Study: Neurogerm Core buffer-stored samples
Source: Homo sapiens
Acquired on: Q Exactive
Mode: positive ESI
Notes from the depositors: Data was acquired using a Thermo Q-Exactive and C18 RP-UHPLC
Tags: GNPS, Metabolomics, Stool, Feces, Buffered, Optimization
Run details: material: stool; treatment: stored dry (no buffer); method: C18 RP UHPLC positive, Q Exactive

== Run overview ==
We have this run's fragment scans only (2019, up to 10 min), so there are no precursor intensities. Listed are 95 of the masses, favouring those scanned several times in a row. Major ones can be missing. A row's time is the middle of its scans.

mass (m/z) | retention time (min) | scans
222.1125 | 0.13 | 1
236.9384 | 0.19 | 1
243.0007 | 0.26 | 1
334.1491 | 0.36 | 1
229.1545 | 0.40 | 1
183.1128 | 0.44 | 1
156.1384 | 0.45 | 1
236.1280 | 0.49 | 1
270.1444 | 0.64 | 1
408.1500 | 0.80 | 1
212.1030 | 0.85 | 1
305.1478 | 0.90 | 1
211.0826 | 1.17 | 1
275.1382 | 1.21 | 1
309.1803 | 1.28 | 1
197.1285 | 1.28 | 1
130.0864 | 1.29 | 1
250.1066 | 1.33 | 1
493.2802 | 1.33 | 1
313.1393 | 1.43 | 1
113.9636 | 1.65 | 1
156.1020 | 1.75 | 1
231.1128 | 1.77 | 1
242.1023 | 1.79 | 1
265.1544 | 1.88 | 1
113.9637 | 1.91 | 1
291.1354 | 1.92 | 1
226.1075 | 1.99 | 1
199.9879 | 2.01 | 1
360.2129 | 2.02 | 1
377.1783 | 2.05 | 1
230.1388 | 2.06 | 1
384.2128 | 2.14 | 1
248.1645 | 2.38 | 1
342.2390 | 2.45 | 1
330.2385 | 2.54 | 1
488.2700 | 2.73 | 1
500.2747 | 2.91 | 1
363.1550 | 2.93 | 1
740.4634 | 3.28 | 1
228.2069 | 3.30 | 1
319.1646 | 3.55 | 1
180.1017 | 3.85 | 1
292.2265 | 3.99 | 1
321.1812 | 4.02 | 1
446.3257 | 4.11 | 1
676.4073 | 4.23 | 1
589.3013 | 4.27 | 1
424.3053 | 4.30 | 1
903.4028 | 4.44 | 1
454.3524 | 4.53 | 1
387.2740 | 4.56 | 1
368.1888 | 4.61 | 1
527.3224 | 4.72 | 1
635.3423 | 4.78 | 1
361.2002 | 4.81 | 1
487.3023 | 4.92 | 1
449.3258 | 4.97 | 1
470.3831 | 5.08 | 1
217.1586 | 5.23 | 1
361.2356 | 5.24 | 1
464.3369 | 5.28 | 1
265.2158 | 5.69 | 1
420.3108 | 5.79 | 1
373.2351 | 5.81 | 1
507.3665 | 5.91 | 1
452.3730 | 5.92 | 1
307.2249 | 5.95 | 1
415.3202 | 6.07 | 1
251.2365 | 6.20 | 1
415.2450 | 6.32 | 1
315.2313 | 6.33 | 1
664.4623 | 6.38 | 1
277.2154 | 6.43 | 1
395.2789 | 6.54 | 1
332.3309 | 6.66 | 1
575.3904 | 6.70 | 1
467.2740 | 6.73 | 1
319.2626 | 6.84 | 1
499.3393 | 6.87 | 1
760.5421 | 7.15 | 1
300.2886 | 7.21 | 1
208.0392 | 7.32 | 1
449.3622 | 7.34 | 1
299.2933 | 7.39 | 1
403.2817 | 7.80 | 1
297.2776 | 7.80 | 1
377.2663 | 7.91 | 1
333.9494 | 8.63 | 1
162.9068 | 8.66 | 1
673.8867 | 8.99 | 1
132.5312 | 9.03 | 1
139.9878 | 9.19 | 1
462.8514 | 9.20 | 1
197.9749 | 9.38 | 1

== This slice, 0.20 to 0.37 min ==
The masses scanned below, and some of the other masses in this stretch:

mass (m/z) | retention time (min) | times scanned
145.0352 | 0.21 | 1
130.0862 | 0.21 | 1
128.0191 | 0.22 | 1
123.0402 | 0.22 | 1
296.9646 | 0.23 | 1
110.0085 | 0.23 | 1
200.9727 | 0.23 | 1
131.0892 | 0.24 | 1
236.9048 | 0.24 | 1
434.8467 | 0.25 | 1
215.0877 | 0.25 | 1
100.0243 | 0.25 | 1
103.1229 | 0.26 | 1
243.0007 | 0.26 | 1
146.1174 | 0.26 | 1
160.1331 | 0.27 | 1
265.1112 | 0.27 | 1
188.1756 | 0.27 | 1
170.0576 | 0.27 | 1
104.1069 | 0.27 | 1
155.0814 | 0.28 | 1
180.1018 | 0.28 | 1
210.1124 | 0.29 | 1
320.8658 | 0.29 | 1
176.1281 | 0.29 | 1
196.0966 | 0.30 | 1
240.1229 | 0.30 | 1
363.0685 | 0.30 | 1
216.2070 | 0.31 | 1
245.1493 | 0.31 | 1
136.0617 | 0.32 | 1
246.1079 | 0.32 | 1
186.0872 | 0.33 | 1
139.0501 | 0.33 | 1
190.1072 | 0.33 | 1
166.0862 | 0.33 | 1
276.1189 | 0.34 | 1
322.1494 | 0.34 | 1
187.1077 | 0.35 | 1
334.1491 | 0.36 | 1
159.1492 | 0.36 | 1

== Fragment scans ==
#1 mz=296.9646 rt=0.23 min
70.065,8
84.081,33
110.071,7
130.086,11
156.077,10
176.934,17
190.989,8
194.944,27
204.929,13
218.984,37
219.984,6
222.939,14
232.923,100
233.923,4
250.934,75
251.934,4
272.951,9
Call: Likely inorganic or metal-containing ion. (p = 0.80)

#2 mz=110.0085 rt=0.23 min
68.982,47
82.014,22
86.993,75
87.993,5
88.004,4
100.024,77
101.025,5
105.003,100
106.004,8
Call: Probably not a sample metabolite as such: magnesium adduct ion, MgC3H4NO2+. (p = 0.96)

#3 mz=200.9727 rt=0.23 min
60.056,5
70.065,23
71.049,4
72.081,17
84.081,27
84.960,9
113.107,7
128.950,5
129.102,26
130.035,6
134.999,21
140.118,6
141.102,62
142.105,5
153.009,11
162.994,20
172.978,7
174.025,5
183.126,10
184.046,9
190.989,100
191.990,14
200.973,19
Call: Likely inorganic or metal-containing ion. A better scan would help confirm this. (p = 0.61)

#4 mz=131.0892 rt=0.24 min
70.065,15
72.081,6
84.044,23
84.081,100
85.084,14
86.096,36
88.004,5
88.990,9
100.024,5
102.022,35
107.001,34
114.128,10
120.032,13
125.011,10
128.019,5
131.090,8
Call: No annotation.

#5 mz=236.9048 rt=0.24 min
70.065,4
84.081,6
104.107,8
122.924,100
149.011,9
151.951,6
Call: Not annotated.

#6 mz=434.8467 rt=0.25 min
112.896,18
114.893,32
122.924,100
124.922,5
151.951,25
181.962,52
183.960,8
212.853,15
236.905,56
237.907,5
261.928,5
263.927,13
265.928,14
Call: Likely inorganic or metal-containing ion. (p = 0.80)

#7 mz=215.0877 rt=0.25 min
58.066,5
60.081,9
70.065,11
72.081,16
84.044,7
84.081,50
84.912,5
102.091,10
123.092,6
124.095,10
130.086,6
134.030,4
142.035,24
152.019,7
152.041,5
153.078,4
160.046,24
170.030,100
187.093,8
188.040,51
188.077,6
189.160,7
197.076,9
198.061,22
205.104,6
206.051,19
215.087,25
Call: Losses from the precursor: NH3 to 198.061, C2H7N to 170.030.

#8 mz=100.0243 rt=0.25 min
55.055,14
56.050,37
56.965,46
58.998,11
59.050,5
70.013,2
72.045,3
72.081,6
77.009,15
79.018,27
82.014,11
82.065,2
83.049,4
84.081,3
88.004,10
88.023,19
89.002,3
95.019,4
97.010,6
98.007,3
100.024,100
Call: Losses from the precursor: H2O to 82.014.

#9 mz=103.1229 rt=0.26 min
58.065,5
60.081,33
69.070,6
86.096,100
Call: [M+H]+ of C5H14N2; best candidate, uncertain: Cadaverine, NCCCCCN. (p = 0.68). Likely class: Organonitrogen compounds.
Peak formulas, by exact mass:
58.065 C3H8N+ (C2H7N lost)
60.081 C3H10N+ (C2H5N lost)
86.096 C5H12N+ (NH3 lost)
Candidates for C5H14N2 [M+H]+, with the chance of each:
Cadaverine, NCCCCCN (68%)
something else (32%)

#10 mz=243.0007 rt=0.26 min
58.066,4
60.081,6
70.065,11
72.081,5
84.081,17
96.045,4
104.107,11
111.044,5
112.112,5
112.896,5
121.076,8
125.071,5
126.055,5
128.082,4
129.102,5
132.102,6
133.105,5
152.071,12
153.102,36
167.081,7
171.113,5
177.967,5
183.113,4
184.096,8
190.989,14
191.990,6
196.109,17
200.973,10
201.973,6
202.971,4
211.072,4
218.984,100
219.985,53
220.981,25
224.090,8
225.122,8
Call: Unknown.

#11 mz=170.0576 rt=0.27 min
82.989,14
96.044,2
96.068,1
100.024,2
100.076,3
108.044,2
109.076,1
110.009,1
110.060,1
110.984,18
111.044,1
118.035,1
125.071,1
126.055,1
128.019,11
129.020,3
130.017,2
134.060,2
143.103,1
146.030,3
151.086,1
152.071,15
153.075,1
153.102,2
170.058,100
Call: Best ion formula, uncertain: C6H13KNO2+. Another ion of the same compound would help confirm this.

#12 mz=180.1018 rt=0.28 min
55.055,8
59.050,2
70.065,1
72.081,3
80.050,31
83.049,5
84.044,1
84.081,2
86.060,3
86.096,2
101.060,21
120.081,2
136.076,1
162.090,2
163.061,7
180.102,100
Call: [M]+ of C10H14NO2, probably carboxybutylpyridinium, O=C(O)CCCC[n+]1ccccc1. (p = 0.70).
Peak formulas, by exact mass:
55.055 C4H7+ (C6H7NO2 lost)
59.050 C3H7O+ (C7H7NO lost)
70.065 C4H8N+ (C6H6O2 lost)
72.081 C4H10N+ (C6H4O2 lost)
80.050 C5H6N+ (C5H8O2 lost)
83.049 C5H7O+ (C5H7NO lost)
84.044 C4H6NO+ (C6H8O lost)
84.081 C5H10N+ (C5H4O2 lost)
86.060 C4H8NO+ (C6H6O lost)
101.060 C5H9O2+ (C5H5N lost)
120.081 C8H10N+ (C2H4O2 lost)
136.076 C8H10NO+ (C2H4O lost)
180.102 precursor
Candidates for C10H14NO2 [M]+, with the chance of each:
carboxybutylpyridinium, O=C(O)CCCC[n+]1ccccc1 (70%)
something else (30%)

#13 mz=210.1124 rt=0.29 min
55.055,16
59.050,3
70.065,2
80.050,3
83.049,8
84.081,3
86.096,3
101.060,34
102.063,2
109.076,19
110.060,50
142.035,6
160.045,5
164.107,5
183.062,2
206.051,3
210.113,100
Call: C11H16NO3+; most likely C11H15NO3 as [M+H]+. No structure assigned. (p = 0.78).
Peak formulas, by exact mass:
55.055 C4H7+ (C7H9NO3 lost)
59.050 C3H7O+ (C8H9NO2 lost)
70.065 C4H8N+ (C7H8O3 lost)
80.050 C5H6N+ (C6H10O3 lost)
83.049 C5H7O+ (C6H9NO2 lost)
84.081 C5H10N+ (C6H6O3 lost)
86.096 C5H12N+ (C6H4O3 lost)
101.060 C5H9O2+ (C6H7NO lost)
110.060 C6H8NO+ (C5H8O2 lost)
164.107 C10H14NO+ (CH2O2 lost)
210.113 precursor

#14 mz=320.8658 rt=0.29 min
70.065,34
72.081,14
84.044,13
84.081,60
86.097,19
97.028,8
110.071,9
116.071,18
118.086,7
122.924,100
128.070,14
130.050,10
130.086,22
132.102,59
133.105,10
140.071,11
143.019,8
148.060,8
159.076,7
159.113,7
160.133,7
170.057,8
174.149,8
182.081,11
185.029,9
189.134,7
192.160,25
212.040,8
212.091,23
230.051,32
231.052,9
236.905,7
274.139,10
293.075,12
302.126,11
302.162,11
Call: Low-mass fragments fit 118.086 C5H12NO2+, 116.071 C5H10NO2+, 86.097 C5H12N+, 84.081 C5H10N+, 84.044 C4H6NO+, 72.081 C4H10N+, 70.065 C4H8N+. Commonly read as 86.097 (leucine or isoleucine immonium), 84.081 (lysine or pipecolate immonium), 70.065 (proline immonium), though other structures fit.

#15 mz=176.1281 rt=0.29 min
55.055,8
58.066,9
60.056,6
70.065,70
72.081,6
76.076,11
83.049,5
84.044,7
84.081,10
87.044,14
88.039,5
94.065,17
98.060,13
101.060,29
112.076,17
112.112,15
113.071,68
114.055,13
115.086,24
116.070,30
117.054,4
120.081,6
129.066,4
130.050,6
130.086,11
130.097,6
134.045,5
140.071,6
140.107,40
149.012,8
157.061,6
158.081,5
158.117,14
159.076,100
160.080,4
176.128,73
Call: C8H18NO3+; most likely C8H17NO3 as [M+H]+. No structure assigned. (p = 0.99).
Peak formulas, by exact mass:
55.055 C4H7+ (C4H11NO3 lost)
58.066 C3H8N+ (C5H10O3 lost)
70.065 C4H8N+ (C4H10O3 lost)
72.081 C4H10N+ (C4H8O3 lost)
76.076 C3H10NO+ (C5H8O2 lost)
83.049 C5H7O+
84.044 C4H6NO+
84.081 C5H10N+ (C3H8O3 lost)
87.044 C4H7O2+ (C4H11NO lost)
88.039 C3H6NO2+ (C5H12O lost)
94.065 C6H8N+
98.060 C5H8NO+
101.060 C5H9O2+ (C3H9NO lost)
112.076 C6H10NO+
112.112 C7H14N+ (CH2O2 + H2O lost)
114.055 C5H8NO2+
116.070 C5H10NO2+ (C3H8O lost)
117.054 C5H9O3+ (C3H9N lost)
130.086 C6H12NO2+ (C2H6O lost)
140.107 C8H14NO+ (2 H2O lost)
158.117 C8H16NO2+ (H2O lost)
176.128 precursor
Candidates for C8H17NO3 [M+H]+, with the chance of each:
5-(2-hydroxypropylamino)pentanoic acid, CC(O)CNCCCCC(=O)O (24%)
5-(3-hydroxypropylamino)pentanoic acid, O=C(O)CCCCNCCCO (4%)
something else (72%)

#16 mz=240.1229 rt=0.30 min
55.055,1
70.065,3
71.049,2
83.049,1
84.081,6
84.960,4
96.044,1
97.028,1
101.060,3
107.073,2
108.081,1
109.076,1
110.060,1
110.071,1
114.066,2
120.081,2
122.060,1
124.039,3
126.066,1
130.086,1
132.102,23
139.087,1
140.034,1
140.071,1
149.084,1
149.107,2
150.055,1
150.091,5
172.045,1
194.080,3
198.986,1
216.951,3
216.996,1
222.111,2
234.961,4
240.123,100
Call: Best ion formula, uncertain: C12H18NO4+. (p = 0.59).
Peak formulas, by exact mass:
55.055 C4H7+ (C8H11NO4 lost)
70.065 C4H8N+ (C8H10O4 lost)
71.049 C4H7O+ (C8H11NO3 lost)
83.049 C5H7O+ (C7H11NO3 lost)
84.081 C5H10N+ (C7H8O4 lost)
96.044 C5H6NO+ (C7H12O3 lost)
97.028 C5H5O2+ (C7H13NO2 lost)
101.060 C5H9O2+ (C7H9NO2 lost)
108.081 C7H10N+ (C5H8O4 lost)
110.060 C6H8NO+ (C6H10O3 lost)
120.081 C8H10N+ (C4H8O4 lost)
122.060 C7H8NO+ (C5H10O3 lost)
124.039 C6H6NO2+ (C6H12O2 lost)
130.086 C6H12NO2+ (C6H6O2 lost)
132.102 C6H14NO2+ (C6H4O2 lost)
140.034 C6H6NO3+ (C6H12O lost)
140.071 C7H10NO2+ (C5H8O2 lost)
150.055 C8H8NO2+ (C4H10O2 lost)
150.091 C9H12NO+ (C3H6O3 lost)
194.080 C10H12NO3+ (C2H6O lost)
222.111 C12H16NO3+ (H2O lost)
240.123 precursor

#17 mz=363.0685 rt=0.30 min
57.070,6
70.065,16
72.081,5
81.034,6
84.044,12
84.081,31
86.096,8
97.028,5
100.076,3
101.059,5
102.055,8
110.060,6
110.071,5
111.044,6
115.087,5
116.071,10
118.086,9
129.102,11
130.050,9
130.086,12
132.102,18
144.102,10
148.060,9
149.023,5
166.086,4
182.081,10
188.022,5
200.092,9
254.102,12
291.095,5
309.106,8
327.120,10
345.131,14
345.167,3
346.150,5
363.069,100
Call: Low-mass fragments fit 144.102 C7H14NO2+, 130.050 C5H8NO3+, 118.086 C5H12NO2+, 116.071 C5H10NO2+, 115.087 C5H11N2O+, 102.055 C4H8NO2+, 86.096 C5H12N+, 84.081 C5H10N+, 84.044 C4H6NO+, 81.034 C5H5O+, 72.081 C4H10N+, 70.065 C4H8N+, 57.070 C4H9+. Commonly read as 86.096 (leucine or isoleucine immonium), 84.081 (lysine or pipecolate immonium), 84.044 (glutamate or glutamine fragment), though other structures fit.

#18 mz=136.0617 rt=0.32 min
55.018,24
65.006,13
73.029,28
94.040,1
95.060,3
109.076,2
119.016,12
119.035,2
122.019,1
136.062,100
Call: Best ion formula, uncertain: C5H6N5+.

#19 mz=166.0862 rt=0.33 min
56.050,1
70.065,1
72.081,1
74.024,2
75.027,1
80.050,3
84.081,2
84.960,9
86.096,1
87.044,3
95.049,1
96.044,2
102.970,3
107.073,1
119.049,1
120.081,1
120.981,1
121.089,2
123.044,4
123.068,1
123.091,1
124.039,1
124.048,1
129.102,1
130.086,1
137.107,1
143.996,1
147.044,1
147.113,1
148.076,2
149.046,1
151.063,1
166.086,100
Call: C9H12NO2+; most likely C9H11NO2 as [M+H]+. No structure assigned. (p = 0.85).
Peak formulas, by exact mass:
56.050 C3H6N+ (C6H6O2 lost)
70.065 C4H8N+ (C5H4O2 lost)
74.024 C2H4NO2+ (C7H8 lost)
80.050 C5H6N+ (C4H6O2 lost)
84.081 C5H10N+ (C4H2O2 lost)
87.044 C4H7O2+ (C5H5N lost)
95.049 C6H7O+ (C3H5NO lost)
96.044 C5H6NO+ (C4H6O lost)
107.073 C7H9N+•
119.049 C8H7O+ (CH5NO lost)
120.081 C8H10N+ (CH2O2 lost)
121.089 C8H11N+•
123.044 C7H7O2+ (C2H5N lost)
123.068 C7H9NO+•
124.039 C6H6NO2+ (C3H6 lost)
148.076 C9H10NO+ (H2O lost)
151.063 C8H9NO2+•
166.086 precursor
Candidates for C9H11NO2 [M+H]+, with the chance of each:
4-Hydroxy-1-(3-pyridinyl)-1-butanone, O=C(CCCO)c1cccnc1 (40%)
2-methyl-2-pyridin-3-ylpropanoic acid, CC(C)(C(=O)O)c1cccnc1 (6%)
something else (54%)

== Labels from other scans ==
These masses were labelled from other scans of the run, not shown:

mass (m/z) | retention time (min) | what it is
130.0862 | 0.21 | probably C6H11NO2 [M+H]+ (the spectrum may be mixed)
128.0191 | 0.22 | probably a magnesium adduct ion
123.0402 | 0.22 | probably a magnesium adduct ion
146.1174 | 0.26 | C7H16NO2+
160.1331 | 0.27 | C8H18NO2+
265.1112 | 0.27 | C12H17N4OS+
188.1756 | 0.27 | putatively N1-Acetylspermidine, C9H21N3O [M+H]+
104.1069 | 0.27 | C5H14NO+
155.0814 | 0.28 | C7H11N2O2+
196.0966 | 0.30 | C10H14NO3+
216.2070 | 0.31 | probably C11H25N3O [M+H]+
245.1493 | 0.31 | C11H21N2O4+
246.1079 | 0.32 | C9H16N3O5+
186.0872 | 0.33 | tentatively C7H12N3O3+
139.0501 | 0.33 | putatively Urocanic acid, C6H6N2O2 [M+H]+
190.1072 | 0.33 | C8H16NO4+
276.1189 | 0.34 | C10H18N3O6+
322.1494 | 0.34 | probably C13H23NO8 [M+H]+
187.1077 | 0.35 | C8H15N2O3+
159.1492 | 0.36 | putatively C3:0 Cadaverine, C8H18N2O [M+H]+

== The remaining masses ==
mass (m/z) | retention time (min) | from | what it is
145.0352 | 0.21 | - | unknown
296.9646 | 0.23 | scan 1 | probably an inorganic or metal-containing ion
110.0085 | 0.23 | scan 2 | probably a magnesium adduct ion
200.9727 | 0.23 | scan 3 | probably an inorganic or metal-containing ion
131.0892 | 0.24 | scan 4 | unknown
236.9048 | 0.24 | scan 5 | unknown
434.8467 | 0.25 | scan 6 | probably an inorganic or metal-containing ion
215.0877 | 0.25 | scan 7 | unknown
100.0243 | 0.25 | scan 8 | unknown
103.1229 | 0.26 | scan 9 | tentatively Cadaverine, C5H14N2 [M+H]+
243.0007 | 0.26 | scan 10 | unknown
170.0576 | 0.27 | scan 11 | tentatively C6H13KNO2+
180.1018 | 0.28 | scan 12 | likely carboxybutylpyridinium, C10H14NO2 [M]+
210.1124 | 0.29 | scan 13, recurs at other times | probably C11H15NO3 [M+H]+ (perhaps background, or a peak's tail)
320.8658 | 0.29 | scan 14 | unknown
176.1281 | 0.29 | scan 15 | probably C8H17NO3 [M+H]+
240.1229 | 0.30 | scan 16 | tentatively C12H18NO4+
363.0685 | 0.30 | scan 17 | unknown
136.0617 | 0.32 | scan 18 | tentatively C5H6N5+
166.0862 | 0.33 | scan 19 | probably C9H11NO2 [M+H]+
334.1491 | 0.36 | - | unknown